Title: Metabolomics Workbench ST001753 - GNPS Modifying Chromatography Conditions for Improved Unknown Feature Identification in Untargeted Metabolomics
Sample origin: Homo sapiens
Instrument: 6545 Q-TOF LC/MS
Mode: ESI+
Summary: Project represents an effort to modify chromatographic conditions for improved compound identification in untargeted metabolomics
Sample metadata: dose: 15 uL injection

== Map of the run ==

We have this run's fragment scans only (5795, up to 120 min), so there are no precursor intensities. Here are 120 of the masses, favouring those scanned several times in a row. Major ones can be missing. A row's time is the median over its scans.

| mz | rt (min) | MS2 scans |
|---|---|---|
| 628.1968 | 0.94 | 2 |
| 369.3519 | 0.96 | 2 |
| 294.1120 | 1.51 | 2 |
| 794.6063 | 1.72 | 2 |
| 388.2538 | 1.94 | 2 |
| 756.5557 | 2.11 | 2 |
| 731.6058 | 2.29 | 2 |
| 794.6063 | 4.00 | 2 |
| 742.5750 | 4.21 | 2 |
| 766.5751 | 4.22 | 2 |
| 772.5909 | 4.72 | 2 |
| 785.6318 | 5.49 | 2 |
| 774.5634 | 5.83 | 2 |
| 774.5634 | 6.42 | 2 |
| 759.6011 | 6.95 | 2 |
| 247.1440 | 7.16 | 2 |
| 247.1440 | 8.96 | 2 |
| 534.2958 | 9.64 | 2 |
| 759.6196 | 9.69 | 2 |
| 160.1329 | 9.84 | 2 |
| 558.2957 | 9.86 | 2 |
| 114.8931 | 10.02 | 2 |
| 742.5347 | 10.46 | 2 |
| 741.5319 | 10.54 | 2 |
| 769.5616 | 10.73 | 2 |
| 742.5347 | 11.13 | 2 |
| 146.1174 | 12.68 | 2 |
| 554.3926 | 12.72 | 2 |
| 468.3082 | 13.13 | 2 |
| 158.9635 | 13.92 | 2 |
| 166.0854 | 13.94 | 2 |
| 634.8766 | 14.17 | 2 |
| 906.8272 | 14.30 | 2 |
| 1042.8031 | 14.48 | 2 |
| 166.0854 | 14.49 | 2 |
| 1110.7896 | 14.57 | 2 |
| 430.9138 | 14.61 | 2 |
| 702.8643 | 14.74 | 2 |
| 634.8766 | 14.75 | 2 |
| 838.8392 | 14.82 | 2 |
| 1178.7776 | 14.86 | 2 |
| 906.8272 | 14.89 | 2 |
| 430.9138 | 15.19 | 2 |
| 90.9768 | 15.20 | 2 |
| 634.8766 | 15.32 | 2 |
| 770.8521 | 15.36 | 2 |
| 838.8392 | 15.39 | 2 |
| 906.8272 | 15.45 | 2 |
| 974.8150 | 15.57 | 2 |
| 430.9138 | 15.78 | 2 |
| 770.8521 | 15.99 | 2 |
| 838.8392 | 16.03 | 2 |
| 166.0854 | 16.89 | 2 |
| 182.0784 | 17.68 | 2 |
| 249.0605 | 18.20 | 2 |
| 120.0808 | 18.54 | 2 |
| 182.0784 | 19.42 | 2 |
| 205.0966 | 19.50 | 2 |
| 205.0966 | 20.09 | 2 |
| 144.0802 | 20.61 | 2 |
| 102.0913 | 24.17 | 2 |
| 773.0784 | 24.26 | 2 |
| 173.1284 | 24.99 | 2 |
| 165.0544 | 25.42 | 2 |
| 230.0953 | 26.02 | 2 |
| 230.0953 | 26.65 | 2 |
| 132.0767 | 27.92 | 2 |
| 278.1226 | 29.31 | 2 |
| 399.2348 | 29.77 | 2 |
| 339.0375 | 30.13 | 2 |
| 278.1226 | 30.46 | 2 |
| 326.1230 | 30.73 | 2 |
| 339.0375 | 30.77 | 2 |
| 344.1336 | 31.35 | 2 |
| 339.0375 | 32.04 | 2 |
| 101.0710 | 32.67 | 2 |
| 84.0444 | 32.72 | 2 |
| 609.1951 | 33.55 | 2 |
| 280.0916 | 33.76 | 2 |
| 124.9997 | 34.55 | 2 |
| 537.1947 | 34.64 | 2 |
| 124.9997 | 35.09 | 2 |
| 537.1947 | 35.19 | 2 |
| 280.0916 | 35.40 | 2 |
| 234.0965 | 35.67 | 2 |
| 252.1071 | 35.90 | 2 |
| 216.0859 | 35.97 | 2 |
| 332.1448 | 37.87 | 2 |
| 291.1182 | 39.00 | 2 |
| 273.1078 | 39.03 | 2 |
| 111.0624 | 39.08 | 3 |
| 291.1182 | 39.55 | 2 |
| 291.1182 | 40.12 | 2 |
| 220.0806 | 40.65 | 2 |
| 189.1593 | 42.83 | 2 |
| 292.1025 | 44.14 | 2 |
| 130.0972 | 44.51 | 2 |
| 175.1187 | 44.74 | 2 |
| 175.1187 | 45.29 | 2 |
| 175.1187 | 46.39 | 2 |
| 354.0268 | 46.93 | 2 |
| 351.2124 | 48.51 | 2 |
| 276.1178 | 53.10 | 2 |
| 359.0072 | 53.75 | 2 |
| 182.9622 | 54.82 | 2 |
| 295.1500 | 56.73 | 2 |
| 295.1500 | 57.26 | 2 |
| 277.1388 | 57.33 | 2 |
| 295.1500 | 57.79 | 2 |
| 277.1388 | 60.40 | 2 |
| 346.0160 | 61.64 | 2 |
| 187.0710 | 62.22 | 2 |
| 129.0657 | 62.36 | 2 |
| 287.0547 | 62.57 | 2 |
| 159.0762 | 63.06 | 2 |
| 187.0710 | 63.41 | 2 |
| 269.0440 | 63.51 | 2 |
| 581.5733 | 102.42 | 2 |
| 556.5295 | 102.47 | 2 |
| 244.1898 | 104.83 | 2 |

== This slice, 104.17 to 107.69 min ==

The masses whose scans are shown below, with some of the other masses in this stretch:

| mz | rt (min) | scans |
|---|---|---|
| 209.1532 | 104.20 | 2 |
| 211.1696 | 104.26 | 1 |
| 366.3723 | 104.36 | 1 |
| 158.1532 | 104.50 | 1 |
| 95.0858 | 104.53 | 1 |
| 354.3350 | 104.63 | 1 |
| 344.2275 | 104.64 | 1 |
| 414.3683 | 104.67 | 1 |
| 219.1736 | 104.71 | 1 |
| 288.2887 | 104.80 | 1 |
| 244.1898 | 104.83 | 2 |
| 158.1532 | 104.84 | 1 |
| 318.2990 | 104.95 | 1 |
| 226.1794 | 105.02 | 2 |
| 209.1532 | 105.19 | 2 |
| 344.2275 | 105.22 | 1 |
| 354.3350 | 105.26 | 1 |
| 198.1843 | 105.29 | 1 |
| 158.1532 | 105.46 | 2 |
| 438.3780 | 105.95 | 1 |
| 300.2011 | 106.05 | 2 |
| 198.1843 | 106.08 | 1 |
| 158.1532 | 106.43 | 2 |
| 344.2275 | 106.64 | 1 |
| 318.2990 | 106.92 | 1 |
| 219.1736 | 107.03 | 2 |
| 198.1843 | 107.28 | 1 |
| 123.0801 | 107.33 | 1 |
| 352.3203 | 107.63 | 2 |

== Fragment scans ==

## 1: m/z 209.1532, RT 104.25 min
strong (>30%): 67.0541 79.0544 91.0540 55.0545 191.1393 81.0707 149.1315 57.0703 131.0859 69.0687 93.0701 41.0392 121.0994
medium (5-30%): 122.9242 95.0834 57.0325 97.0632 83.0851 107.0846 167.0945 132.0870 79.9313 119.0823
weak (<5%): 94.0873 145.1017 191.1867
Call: The ion is C13H21O2+. Confidence 1.00.
Peak assignments: 41.0392 = C3H5+ (loss of C10H16O2); 55.0545 = C4H7+ (loss of C9H14O2); 57.0325 = C3H5O+ (loss of C10H16O); 57.0703 = C4H9+ (loss of C9H12O2); 67.0541 = C5H7+ (loss of C8H14O2); 79.0544 = C6H7+ (loss of C7H14O2); 81.0707 = C6H9+ (loss of C7H12O2); 83.0851 = C6H11+ (loss of C7H10O2); 91.0540 = C7H7+ (loss of C6H14O2); 93.0701 = C7H9+ (loss of C6H12O2); 107.0846 = C8H11+ (loss of C5H10O2); 131.0859 = C10H11+; 145.1017 = C11H13+; 149.1315 = C11H17+ (loss of C2H4O2)

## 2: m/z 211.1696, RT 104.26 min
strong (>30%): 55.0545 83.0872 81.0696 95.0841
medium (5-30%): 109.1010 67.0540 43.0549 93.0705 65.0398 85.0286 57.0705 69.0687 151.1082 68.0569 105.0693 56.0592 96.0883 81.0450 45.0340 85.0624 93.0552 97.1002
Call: The ion is C13H23O2+. Confidence 1.00.
Peak assignments: 43.0549 = C3H7+ (loss of C10H16O2); 45.0340 = C2H5O+ (loss of C11H18O); 55.0545 = C4H7+ (loss of C9H16O2); 57.0705 = C4H9+ (loss of C9H14O2); 67.0540 = C5H7+ (loss of C8H16O2); 81.0696 = C6H9+ (loss of C7H14O2); 85.0286 = C4H5O2+ (loss of C9H18); 93.0705 = C7H9+ (loss of C6H14O2); 97.1002 = C7H13+ (loss of C6H10O2); 105.0693 = C8H9+; 109.1010 = C8H13+ (loss of C5H10O2)

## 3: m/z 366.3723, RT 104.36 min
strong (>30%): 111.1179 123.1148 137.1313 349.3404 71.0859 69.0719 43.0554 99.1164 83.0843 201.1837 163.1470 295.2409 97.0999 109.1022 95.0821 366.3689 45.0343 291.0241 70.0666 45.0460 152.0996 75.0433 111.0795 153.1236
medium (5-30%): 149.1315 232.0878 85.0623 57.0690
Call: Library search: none. Formula: undetermined. By mass alone: 109.1022 C8H13+, 99.1164 C7H15+, 75.0433 C3H7O2+, 71.0859 C5H11+, 57.0690 C4H9+, 45.0343 C2H5O+.

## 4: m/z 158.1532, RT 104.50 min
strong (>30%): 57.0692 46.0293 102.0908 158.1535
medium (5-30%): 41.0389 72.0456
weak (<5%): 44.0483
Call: Likely formula C9H19NO ([M+H]+, ion C9H20NO+). Confidence 0.99. Likely class: Carboxylic acids and derivatives.
Peak assignments: 41.0389 = C3H5+ (loss of C6H15NO); 46.0293 = CH4NO+ (loss of C8H16); 57.0692 = C4H9+ (loss of C5H11NO); 102.0908 = C5H12NO+ (loss of C4H8); 158.1535 = C9H20NO+ (precursor)

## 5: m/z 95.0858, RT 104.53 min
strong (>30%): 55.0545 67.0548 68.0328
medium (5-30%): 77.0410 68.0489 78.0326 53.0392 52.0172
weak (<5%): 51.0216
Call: The ion is C7H11+. Confidence 0.92.
Peak assignments: 53.0392 = C4H5+ (loss of C3H6); 55.0545 = C4H7+ (loss of C3H4); 67.0548 = C5H7+ (loss of C2H4)

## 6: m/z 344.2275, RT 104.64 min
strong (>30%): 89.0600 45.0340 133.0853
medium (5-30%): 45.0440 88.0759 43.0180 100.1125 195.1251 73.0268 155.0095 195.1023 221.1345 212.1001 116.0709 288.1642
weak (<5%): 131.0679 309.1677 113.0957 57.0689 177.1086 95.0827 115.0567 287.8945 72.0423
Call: [M+NH4]+ of C14H30O8: heptaethylene glycol, OCCOCCOCCOCCOCCOCCOCCO. Confidence 0.92. Likely class: Organooxygen compounds.
Ranked candidates for C14H30O8 [M+NH4]+: heptaethylene glycol, OCCOCCOCCOCCOCCOCCOCCO: 92%; not listed: 8%
Peak assignments: 43.0180 = C2H3O+; 45.0340 = C2H5O+; 57.0689 = C4H9+; 89.0600 = C4H9O2+ from *CCOCCO; 113.0957 = C7H13O+; 133.0853 = C6H13O3+ from *CCOCCOCCO

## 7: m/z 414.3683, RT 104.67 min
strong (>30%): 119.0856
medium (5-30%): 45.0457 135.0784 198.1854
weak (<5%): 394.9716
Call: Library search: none. Candidate ion formulas, none certain: C23H48N3O3+, score 0.50. By mass alone: 119.0856 C9H11+.

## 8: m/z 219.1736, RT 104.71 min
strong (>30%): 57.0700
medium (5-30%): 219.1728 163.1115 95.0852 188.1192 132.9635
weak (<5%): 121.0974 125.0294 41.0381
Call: Likely formula C15H22O ([M+H]+, ion C15H23O+). Confidence 0.95.
Ranked candidates for C15H22O [M+H]+: 3,5-Di-tert-butylbenzaldehyde, CC(C)(C)c1cc(C=O)cc(C(C)(C)C)c1: 24%; not listed: 76%
Peak assignments: 57.0700 = C4H9+ (loss of C11H14O); 95.0852 = C7H11+ (loss of C8H12O); 163.1115 = C11H15O+ (loss of C4H8); 219.1728 = C15H23O+ (precursor)

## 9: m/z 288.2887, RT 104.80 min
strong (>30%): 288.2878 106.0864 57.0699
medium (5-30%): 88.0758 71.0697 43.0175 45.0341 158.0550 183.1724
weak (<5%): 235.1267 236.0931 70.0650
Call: The ion is C17H38NO2+. Confidence 1.00.
Peak assignments: 43.0175 = C2H3O+; 45.0341 = C2H5O+; 57.0699 = C4H9+; 288.2878 = C17H38NO2+ (precursor)

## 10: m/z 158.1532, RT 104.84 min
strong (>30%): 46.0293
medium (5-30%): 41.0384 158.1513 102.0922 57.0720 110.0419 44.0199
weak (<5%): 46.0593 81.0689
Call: Likely formula C9H19NO ([M+H]+, ion C9H20NO+). Confidence 0.97. Likely class: Carboxylic acids and derivatives.
Peak assignments: 41.0384 = C3H5+ (loss of C6H15NO); 46.0293 = CH4NO+ (loss of C8H16); 102.0922 = C5H12NO+ (loss of C4H8)

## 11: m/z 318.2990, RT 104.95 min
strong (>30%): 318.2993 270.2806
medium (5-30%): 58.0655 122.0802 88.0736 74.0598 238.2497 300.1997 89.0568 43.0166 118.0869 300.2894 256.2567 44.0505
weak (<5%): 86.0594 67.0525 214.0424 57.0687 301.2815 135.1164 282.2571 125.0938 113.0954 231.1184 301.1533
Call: Likely formula C18H39NO3 ([M+H]+, ion C18H40NO3+). Confidence 0.79.
Peak assignments: 44.0505 = C2H6N+; 58.0655 = C3H8N+; 74.0598 = C3H8NO+; 86.0594 = C4H8NO+; 113.0954 = C7H13O+; 118.0869 = C5H12NO2+; 122.0802 = C4H12NO3+ (loss of C14H28); 135.1164 = C10H15+; 270.2806 = C17H36NO+ (loss of CH4O2); 300.2894 = C18H38NO2+ (loss of H2O); 318.2993 = C18H40NO3+ (precursor)

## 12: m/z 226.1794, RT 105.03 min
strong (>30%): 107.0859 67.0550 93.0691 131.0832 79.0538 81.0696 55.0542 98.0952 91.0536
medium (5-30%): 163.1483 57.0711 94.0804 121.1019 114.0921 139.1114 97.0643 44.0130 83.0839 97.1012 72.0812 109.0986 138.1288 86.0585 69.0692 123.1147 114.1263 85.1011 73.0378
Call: Best ion formula, uncertain: C13H24NO2+. Confidence 0.66.
Peak assignments: 44.0130 = CH2NO+ (loss of C12H22O); 55.0542 = C4H7+ (loss of C9H17NO2); 67.0550 = C5H7+ (loss of C8H17NO2); 69.0692 = C5H9+ (loss of C8H15NO2); 72.0812 = C4H10N+ (loss of C9H14O2); 79.0538 = C6H7+ (loss of C7H17NO2); 81.0696 = C6H9+ (loss of C7H15NO2); 85.1011 = C6H13+ (loss of C7H11NO2); 91.0536 = C7H7+; 93.0691 = C7H9+ (loss of C6H15NO2); 97.0643 = C6H9O+ (loss of C7H15NO); 97.1012 = C7H13+ (loss of C6H11NO2); 107.0859 = C8H11+ (loss of C5H13NO2); 114.0921 = C6H12NO+ (loss of C7H12O); 121.1019 = C9H13+ (loss of C4H11NO2); 139.1114 = C9H15O+ (loss of C4H9NO); 163.1483 = C12H19+ (loss of CH5NO2)

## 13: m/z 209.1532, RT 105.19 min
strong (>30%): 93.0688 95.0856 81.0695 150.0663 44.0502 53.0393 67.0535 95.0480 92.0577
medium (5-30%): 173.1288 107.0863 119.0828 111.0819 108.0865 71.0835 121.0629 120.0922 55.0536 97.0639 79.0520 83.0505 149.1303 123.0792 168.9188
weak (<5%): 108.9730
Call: The ion is C13H21O2+. Confidence 0.99.
Peak assignments: 53.0393 = C4H5+ (loss of C9H16O2); 55.0536 = C4H7+ (loss of C9H14O2); 67.0535 = C5H7+ (loss of C8H14O2); 81.0695 = C6H9+ (loss of C7H12O2); 93.0688 = C7H9+ (loss of C6H12O2); 95.0856 = C7H11+ (loss of C6H10O2); 97.0639 = C6H9O+ (loss of C7H12O); 107.0863 = C8H11+ (loss of C5H10O2); 120.0922 = C9H12+•

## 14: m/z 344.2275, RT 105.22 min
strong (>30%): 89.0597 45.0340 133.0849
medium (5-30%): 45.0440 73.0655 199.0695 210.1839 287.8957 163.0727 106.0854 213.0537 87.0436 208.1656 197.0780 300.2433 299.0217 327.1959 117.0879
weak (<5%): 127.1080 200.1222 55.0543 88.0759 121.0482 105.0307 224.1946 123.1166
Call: [M+NH4]+ of C14H30O8: heptaethylene glycol, OCCOCCOCCOCCOCCOCCOCCO. Confidence 0.92. Likely class: Organooxygen compounds.
Ranked candidates for C14H30O8 [M+NH4]+: heptaethylene glycol, OCCOCCOCCOCCOCCOCCOCCO: 92%; not listed: 8%
Peak assignments: 45.0340 = C2H5O+; 73.0655 = C4H9O+; 87.0436 = C4H7O2+; 89.0597 = C4H9O2+ from *CCOCCO; 133.0849 = C6H13O3+ from *CCOCCOCCO; 210.1839 = C13H24NO+

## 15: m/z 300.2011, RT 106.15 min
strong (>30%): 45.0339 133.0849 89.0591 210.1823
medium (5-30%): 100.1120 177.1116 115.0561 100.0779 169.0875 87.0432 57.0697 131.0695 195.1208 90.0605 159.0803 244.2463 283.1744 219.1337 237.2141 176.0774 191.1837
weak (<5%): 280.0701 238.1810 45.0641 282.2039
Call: The ion is C12H30NO7+. Confidence 0.91.
Peak assignments: 45.0339 = C2H5O+; 57.0697 = C4H9+; 87.0432 = C4H7O2+; 89.0591 = C4H9O2+; 131.0695 = C6H11O3+; 133.0849 = C6H13O3+; 159.0803 = C11H11O+; 283.1744 = C12H27O7+ (loss of NH3)

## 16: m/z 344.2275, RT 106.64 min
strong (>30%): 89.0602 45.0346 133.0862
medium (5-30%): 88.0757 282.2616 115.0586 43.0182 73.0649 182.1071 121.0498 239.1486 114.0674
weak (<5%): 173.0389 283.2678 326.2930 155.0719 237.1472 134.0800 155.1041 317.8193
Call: The ion is C14H34NO8+. Confidence 0.99. Likely class: Organooxygen compounds.
Peak assignments: 43.0182 = C2H3O+; 73.0649 = C4H9O+; 89.0602 = C4H9O2+; 121.0498 = C4H9O4+; 133.0862 = C6H13O3+; 239.1486 = C10H23O6+ (loss of C4H11NO2)

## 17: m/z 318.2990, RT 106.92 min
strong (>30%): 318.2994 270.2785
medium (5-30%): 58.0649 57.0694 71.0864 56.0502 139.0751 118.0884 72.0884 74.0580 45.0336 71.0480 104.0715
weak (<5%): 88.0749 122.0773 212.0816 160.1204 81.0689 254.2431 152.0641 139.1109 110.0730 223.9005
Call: The ion is C18H40NO3+. Confidence 0.93.
Ranked candidates for C18H36O3 [M+NH4]+: 2-hydroxyoctadecanoate, CCCCCCCCCCCCCCCCC(O)C(=O)O: 13%; 10(S)-Hydroxyoctadecanoic acid, CCCCCCCCC(O)CCCCCCCCC(=O)O: 4%; not listed: 83%
Peak assignments: 45.0336 = C2H5O+; 56.0502 = C3H6N+; 57.0694 = C4H9+; 58.0649 = C3H8N+; 71.0864 = C5H11+; 81.0689 = C6H9+; 88.0749 = C4H10NO+; 104.0715 = C4H10NO2+; 139.1109 = C9H15O+; 270.2785 = C17H36NO+ (loss of CH4O2); 318.2994 = C18H40NO3+ (precursor)

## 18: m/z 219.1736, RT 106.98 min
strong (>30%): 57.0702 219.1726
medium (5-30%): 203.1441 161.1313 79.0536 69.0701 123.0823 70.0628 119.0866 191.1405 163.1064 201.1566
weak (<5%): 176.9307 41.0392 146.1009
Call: The ion is C15H23O+. Confidence 1.00.
Ranked candidates for C15H22O [M+H]+: C=C1C=C(C(C)(C)C)C(=O)C(C(C)(C)C)=C1: 17%; 3,5-Di-tert-butylbenzaldehyde, CC(C)(C)c1cc(C=O)cc(C(C)(C)C)c1: 5%; not listed: 78%
Peak assignments: 41.0392 = C3H5+ (loss of C12H18O); 57.0702 = C4H9+ (loss of C11H14O); 69.0701 = C5H9+ (loss of C10H14O); 79.0536 = C6H7+ (loss of C9H16O); 161.1313 = C12H17+ (loss of C3H6O); 203.1441 = C14H19O+ (loss of CH4); 219.1726 = C15H23O+ (precursor)

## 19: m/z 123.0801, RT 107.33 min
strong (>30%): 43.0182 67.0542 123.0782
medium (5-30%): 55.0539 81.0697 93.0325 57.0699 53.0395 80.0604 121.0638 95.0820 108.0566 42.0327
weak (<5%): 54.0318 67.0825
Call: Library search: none. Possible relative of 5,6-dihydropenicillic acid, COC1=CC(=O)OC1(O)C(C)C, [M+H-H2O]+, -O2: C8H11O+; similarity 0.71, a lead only. Candidate ion formulas, none certain: C8H11O+, score 0.87. The first would be C8H10O as [M+H]+. Assuming C8H11O+: assigned product ions: 93.0325 C6H5O+, 81.0697 C6H9+, 67.0542 C5H7+, 57.0699 C4H9+, 55.0539 C4H7+, 53.0395 C4H5+, 43.0182 C2H3O+. Precursor loses C2H2O to 81.0697.

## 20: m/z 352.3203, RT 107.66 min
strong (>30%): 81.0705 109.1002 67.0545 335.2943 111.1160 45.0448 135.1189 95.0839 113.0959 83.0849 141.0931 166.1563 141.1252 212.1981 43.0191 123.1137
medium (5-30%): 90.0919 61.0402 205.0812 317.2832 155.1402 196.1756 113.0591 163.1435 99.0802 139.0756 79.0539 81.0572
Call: The ion is C22H42NO2+. Confidence 0.93.
Peak assignments: 67.0545 = C5H7+; 79.0539 = C6H7+; 81.0705 = C6H9+; 83.0849 = C6H11+; 90.0919 = C4H12NO+; 99.0802 = C6H11O+; 109.1002 = C8H13+; 111.1160 = C8H15+; 113.0591 = C6H9O2+; 113.0959 = C7H13O+; 139.0756 = C8H11O2+; 317.2832 = C22H37O+ (loss of H2O + NH3); 335.2943 = C22H39O2+ (loss of NH3)

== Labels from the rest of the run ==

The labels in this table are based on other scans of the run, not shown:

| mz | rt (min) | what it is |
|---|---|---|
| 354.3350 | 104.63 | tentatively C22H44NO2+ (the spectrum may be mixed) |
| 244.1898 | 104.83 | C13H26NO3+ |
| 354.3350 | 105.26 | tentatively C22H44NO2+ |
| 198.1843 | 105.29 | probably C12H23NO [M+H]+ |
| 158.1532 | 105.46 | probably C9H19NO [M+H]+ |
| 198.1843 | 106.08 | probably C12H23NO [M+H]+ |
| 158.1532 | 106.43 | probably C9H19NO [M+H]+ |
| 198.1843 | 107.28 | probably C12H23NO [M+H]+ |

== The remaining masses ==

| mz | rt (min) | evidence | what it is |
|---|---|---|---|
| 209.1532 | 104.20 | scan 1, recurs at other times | C13H21O2+ (perhaps background, or a peak's tail) |
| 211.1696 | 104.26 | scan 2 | C13H23O2+ |
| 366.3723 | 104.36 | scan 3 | no label |
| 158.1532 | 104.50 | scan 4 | probably C9H19NO [M+H]+ |
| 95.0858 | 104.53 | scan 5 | C7H11+ |
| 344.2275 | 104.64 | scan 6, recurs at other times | heptaethylene glycol, C14H30O8 [M+NH4]+, usually a lab contaminant (perhaps background, or a peak's tail) |
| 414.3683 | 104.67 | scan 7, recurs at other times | no label (perhaps background, or a peak's tail) |
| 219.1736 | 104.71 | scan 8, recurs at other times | probably C15H22O [M+H]+ (perhaps background, or a peak's tail) |
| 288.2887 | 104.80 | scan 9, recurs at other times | C17H38NO2+ (perhaps background, or a peak's tail) |
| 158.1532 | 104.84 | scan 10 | probably C9H19NO [M+H]+ |
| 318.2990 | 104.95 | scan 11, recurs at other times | probably C18H39NO3 [M+H]+ (perhaps background, or a peak's tail) |
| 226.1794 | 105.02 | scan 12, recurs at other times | tentatively C13H24NO2+ (perhaps background, or a peak's tail) |
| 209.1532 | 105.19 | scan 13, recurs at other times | C13H21O2+ (perhaps background, or a peak's tail) |
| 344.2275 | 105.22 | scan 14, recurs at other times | heptaethylene glycol, C14H30O8 [M+NH4]+, usually a lab contaminant (perhaps background, or a peak's tail) |
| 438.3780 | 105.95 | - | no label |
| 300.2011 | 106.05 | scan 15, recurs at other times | C12H30NO7+ (perhaps background, or a peak's tail) |
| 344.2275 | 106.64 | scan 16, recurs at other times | C14H34NO8+ (perhaps background, or a peak's tail) |
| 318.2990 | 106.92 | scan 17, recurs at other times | C18H40NO3+ (perhaps background, or a peak's tail) |
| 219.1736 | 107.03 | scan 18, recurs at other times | C15H23O+ (perhaps background, or a peak's tail) |
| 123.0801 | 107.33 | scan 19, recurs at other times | no label (perhaps background, or a peak's tail) |
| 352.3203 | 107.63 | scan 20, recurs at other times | C22H42NO2+ (perhaps background, or a peak's tail) |